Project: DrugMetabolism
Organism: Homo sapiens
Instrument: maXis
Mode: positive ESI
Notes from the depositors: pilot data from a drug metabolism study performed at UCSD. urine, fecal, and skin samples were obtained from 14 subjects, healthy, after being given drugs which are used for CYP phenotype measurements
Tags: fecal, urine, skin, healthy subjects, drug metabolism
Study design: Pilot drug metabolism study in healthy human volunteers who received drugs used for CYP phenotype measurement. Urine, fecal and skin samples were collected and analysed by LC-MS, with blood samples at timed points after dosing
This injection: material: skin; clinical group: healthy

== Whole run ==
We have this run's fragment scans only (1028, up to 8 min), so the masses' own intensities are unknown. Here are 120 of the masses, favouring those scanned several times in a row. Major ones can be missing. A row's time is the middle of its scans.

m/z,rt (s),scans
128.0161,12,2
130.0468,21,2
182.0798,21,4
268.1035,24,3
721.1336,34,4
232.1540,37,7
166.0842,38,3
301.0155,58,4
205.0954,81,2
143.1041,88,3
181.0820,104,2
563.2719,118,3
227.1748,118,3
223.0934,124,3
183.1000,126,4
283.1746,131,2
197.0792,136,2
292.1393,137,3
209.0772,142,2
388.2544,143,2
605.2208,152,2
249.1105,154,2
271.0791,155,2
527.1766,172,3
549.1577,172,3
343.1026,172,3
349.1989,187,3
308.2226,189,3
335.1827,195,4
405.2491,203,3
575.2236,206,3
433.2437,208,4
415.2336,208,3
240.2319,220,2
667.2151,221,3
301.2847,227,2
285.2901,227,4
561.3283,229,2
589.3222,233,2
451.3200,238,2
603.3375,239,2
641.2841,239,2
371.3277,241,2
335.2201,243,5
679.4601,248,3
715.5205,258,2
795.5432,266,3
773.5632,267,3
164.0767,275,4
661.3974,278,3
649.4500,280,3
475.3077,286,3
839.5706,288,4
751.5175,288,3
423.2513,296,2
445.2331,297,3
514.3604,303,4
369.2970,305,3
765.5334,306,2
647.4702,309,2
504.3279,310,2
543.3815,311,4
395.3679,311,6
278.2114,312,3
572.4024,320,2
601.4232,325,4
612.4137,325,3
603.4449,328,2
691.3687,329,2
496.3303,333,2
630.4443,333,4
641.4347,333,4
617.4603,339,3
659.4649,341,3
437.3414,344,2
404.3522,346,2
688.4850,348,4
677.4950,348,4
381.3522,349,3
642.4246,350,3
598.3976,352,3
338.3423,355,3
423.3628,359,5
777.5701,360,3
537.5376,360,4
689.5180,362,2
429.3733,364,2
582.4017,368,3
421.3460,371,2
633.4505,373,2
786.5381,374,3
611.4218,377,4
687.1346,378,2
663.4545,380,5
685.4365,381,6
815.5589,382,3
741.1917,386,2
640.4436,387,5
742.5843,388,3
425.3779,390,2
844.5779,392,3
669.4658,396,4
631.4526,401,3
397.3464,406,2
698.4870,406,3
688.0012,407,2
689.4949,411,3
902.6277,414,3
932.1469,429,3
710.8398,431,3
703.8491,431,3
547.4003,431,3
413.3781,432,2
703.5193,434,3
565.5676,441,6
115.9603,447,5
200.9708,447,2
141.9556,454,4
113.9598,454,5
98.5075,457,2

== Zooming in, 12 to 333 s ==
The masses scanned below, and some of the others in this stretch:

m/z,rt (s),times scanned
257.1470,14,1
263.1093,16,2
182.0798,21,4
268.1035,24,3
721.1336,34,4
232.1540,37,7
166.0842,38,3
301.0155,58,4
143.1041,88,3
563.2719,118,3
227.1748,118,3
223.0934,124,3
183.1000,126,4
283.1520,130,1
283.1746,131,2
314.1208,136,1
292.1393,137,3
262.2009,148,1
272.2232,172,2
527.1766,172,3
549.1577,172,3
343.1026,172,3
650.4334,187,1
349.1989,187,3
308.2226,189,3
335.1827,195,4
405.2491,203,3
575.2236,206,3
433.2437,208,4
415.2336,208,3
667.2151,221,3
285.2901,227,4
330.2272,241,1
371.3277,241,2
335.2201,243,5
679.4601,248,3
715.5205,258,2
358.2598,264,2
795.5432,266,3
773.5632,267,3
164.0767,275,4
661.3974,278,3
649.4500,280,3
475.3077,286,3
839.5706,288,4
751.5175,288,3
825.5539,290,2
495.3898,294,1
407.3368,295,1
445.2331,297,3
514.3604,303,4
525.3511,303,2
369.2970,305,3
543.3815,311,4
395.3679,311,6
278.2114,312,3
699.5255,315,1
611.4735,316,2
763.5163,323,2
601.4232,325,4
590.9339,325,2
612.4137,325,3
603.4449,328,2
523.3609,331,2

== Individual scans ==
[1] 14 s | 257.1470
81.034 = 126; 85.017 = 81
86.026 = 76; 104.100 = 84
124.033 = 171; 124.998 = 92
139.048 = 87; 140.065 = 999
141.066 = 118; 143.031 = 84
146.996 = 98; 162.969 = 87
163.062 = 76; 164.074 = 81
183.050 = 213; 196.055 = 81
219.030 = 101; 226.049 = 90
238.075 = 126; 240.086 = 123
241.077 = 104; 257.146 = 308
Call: Best ion formula, uncertain: C10H22N2NaO4+. This ion alone may not settle the call. Some main peaks are unassigned, so the spectrum may be mixed.

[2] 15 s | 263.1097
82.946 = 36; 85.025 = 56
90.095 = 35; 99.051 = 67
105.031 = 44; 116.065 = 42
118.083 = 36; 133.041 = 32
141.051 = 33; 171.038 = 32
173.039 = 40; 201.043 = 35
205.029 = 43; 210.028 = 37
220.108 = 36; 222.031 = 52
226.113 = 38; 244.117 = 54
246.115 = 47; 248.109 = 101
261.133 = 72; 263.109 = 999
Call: Best ion formula, uncertain: C10H16N4NaO3+. This ion alone may not settle the call.

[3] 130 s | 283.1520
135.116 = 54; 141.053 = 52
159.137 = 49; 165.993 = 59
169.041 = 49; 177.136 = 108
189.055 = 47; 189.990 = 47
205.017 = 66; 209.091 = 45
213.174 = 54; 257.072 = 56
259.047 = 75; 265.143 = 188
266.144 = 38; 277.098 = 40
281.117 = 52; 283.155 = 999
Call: Best ion formula, uncertain: C15H23O5+. This scan alone may not settle the call.

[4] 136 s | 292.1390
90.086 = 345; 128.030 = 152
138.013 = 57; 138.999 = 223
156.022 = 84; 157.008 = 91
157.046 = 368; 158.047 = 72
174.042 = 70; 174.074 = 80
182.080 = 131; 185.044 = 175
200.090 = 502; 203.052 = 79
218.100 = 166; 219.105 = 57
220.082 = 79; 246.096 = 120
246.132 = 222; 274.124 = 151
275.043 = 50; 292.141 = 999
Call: Composition C12H22NO7+; not identified further. This scan alone may not settle the call.

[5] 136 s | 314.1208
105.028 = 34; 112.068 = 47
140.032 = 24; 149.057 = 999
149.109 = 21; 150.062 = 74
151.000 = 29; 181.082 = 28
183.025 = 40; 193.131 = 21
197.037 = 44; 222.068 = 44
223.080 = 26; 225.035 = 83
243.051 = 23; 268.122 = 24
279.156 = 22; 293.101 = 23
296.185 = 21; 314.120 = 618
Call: Likely formula C12H21NO7 ([M+Na]+, ion C12H21NNaO7+). This ion alone may not settle the call.
Fragment ions: 149.057 = C7H10NaO2+; 183.025 = C6H8NaO5+; 225.035 = C8H10NaO6+ (loss of C4H11NO); 314.120 = C12H21NNaO7+ precursor

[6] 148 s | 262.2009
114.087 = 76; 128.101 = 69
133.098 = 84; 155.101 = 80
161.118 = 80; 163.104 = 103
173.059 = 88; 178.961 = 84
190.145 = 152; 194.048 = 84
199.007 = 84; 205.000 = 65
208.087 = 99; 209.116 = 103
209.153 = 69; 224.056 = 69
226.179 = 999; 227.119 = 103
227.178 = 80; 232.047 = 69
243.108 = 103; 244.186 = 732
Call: Best ion formula, uncertain: C13H28NO4+.
Fragment ions: 161.118 = C8H17O3+; 190.145 = C9H20NO3+ (loss of C4H8O); 209.153 = C13H21O2+ (loss of 2 H2O + NH3); 226.179 = C13H24NO2+ (loss of 2 H2O)

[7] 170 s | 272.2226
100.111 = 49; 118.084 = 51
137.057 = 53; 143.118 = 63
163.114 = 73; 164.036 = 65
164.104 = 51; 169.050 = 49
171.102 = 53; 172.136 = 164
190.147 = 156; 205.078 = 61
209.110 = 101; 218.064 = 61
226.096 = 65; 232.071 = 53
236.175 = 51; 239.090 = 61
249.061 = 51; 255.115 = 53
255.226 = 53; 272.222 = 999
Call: Best ion formula, uncertain: C15H30NO3+. This scan alone may not settle the call.

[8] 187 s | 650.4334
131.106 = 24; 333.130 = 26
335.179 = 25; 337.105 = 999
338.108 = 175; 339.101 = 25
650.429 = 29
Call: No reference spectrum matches. Tentative formulas, best first: C33H65NO9P+, score 0.11.

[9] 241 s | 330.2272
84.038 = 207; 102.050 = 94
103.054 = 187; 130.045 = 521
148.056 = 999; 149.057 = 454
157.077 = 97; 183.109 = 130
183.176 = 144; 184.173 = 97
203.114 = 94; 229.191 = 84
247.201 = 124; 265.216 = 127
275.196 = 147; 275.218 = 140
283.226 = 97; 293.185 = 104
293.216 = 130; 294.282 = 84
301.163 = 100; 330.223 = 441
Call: Composition C17H32NO5+; not identified further. Some main peaks are unassigned, so the spectrum may be mixed.

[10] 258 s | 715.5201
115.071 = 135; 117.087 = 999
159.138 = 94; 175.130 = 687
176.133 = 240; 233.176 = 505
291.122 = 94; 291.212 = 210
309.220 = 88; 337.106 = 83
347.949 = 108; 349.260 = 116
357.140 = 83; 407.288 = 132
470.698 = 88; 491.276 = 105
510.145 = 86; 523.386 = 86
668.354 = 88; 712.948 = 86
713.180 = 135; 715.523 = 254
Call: Best ion formula, uncertain: C36H75O13+.

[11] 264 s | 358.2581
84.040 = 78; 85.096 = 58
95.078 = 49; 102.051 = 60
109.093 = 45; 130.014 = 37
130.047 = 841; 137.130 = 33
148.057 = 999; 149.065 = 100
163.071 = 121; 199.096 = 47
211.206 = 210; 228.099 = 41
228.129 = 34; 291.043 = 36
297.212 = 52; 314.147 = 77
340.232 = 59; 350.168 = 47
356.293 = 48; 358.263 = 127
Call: Composition C19H36NO5+; not identified further. This scan alone may not settle the call. Some main peaks are unassigned, so the spectrum may be mixed.

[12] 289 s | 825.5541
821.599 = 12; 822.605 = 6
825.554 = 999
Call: Best ion formula, uncertain: C40H82NaO15+. This ion alone may not settle the call.

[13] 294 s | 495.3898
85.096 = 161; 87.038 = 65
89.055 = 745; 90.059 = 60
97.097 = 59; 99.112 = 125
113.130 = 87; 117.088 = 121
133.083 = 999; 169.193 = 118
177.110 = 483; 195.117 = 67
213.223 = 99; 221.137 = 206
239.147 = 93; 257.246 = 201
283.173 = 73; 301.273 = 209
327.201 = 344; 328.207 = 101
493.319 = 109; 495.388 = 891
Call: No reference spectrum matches. No formula scored well. Fragments with one fitting formula: 169.193 C12H25+, 113.130 C8H17+.

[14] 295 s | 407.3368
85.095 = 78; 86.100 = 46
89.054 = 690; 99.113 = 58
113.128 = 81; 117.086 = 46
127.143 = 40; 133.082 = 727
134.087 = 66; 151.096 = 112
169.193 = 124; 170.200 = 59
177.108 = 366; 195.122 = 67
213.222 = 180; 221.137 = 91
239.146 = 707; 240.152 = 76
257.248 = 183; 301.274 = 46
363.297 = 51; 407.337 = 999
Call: Composition C22H47O6+; not identified further. This scan alone may not settle the call.

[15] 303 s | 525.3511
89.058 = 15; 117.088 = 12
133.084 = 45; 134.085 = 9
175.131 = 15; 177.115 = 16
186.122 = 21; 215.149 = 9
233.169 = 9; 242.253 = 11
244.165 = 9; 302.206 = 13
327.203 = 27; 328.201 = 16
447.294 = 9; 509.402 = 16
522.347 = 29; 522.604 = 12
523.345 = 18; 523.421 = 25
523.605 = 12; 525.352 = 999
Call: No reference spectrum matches. No formula scored well. Fragments with one fitting formula: 89.058 C4H9O2+. Commonly read as 89.058 (polyethylene glycol unit), though other structures fit.

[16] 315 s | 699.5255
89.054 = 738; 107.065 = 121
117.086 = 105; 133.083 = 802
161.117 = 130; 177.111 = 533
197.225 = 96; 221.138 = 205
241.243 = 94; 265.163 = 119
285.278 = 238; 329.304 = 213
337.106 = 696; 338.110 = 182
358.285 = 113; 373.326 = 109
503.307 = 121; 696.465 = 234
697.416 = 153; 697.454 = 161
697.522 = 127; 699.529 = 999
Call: Best ion formula, uncertain: C36H75O12+.

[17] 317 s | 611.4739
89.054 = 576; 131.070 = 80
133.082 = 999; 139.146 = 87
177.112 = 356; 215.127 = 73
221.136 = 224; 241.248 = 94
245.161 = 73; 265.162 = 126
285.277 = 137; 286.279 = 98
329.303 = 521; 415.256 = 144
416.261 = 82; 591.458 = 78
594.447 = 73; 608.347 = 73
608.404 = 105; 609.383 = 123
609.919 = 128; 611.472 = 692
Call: Likely formula C32H66O10 ([M+H]+, ion C32H67O10+).

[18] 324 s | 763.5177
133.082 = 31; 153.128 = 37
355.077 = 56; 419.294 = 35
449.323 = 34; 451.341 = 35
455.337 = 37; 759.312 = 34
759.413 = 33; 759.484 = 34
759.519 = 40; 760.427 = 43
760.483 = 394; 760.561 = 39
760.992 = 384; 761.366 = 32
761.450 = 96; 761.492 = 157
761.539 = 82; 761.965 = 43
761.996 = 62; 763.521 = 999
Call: Best ion formula, uncertain: C42H77NaO8P+. This ion alone may not settle the call.

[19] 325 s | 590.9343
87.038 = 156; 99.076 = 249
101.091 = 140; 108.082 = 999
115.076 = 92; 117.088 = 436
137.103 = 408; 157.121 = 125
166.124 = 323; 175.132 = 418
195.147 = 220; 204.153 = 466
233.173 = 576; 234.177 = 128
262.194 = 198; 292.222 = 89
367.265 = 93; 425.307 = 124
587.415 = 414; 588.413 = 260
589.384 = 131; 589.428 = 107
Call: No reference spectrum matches. No formula scored well. Fragments with one fitting formula: 115.076 C6H11O2+, 108.082 C7H10N+.

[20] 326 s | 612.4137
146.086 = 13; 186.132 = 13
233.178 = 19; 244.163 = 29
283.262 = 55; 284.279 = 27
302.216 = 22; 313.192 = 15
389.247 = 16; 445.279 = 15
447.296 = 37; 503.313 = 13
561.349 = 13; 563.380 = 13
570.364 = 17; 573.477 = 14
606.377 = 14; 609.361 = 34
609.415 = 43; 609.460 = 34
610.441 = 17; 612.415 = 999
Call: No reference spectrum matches. No formula scored well. Losses from the precursor: C3H6 to 570.364.

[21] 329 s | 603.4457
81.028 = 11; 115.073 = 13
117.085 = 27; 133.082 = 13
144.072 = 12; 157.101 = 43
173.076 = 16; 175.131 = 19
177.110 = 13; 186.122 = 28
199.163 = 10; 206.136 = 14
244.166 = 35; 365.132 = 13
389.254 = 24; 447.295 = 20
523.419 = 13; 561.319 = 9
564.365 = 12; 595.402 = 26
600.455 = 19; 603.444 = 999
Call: Composition C31H64NaO9+; not identified further. This ion alone may not settle the call.

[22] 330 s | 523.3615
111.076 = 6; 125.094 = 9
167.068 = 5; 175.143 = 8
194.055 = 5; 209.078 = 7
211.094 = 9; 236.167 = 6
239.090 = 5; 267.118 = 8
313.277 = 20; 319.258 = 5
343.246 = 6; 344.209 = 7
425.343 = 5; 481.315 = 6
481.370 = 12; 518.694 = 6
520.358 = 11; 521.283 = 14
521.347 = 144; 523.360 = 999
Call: Best ion formula, uncertain: C28H52NaO7+. This scan alone may not settle the call.

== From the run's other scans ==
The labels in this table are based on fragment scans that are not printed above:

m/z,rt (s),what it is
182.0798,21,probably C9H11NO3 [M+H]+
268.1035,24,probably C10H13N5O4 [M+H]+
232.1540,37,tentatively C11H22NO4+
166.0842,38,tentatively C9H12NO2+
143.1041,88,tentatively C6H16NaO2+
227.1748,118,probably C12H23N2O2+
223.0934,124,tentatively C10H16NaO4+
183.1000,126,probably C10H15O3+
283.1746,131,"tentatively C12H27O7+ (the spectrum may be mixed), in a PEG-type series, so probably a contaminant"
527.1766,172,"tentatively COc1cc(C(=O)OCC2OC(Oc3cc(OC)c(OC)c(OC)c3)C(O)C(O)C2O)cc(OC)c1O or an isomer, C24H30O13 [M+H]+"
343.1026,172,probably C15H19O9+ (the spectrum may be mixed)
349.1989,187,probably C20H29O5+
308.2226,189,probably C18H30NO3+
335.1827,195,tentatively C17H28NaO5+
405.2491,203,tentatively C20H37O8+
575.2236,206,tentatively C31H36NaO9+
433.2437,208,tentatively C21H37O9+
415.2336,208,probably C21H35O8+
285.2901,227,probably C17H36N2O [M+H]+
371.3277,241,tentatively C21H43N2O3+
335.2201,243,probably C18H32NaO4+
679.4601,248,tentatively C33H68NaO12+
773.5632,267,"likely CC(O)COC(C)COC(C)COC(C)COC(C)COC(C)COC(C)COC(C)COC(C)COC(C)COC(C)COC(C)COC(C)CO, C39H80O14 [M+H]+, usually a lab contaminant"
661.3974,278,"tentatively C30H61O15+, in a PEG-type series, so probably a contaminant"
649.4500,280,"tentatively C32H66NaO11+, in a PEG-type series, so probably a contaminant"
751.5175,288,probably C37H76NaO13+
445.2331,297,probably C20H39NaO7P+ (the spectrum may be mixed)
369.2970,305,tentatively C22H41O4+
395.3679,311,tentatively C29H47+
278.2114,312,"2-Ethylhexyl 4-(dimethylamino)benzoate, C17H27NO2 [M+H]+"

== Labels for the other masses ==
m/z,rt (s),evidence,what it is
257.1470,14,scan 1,tentatively C10H22N2NaO4+ (the spectrum may be mixed)
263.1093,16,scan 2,tentatively C10H16N4NaO3+
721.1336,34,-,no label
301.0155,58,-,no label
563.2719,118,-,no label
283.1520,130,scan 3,tentatively C15H23O5+
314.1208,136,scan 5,probably C12H21NO7 [M+Na]+
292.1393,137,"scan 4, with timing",probably [M+H]+ of the molecule that gives 314.1208 (C12H21NO7)
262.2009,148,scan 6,tentatively C13H28NO4+
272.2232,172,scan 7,tentatively C15H30NO3+
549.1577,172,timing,probably [M+Na]+ of the molecule that gives 527.1766 (C24H30O13)
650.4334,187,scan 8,no label
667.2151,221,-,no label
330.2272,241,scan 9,probably C17H32NO5+ (the spectrum may be mixed)
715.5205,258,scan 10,tentatively C36H75O13+
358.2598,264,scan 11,probably C19H36NO5+ (the spectrum may be mixed)
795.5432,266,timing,"probably [M+Na]+ of the molecule that gives 773.5632 (C39H80O14), usually a lab contaminant"
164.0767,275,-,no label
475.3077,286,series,"likely an ethoxylated polymer, in a series 44.026 Da apart in neutral mass"
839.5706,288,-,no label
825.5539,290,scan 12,"tentatively C40H82NaO15+, in a PEG-type series, so probably a contaminant"
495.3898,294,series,"likely an ethoxylated polymer, in a series 44.026 Da apart in neutral mass"
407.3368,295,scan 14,"probably C22H47O6+, in a PEG-type series, so probably a contaminant"
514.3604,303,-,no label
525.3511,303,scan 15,no label
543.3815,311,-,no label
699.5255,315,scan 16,"tentatively C36H75O12+, in a PEG-type series, so probably a contaminant"
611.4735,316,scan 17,"probably C32H66O10 [M+H]+, in a PEG-type series, so probably a contaminant"
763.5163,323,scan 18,tentatively C42H77NaO8P+
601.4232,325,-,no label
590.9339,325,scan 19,no label
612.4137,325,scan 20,no label
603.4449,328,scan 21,"probably C31H64NaO9+, in a PEG-type series, so probably a contaminant"
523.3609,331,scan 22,tentatively C28H52NaO7+

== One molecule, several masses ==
- At 136 s, 2 masses probably come from one molecule, C12H21NO7: 314.1208 [M+Na]+ and 292.1393 [M+H]+.
- At 172 s, 2 masses probably come from one molecule, tentatively COc1cc(C(=O)OCC2OC(Oc3cc(OC)c(OC)c(OC)c3)C(O)C(O)C2O)cc(OC)c1O or an isomer (C24H30O13): 527.1766 [M+H]+ and 549.1577 [M+Na]+.
- At 267 s, 2 masses probably come from one molecule, likely CC(O)COC(C)COC(C)COC(C)COC(C)COC(C)COC(C)COC(C)COC(C)COC(C)COC(C)COC(C)COC(C)CO (C39H80O14), usually a lab contaminant: 773.5632 [M+H]+ and 795.5432 [M+Na]+.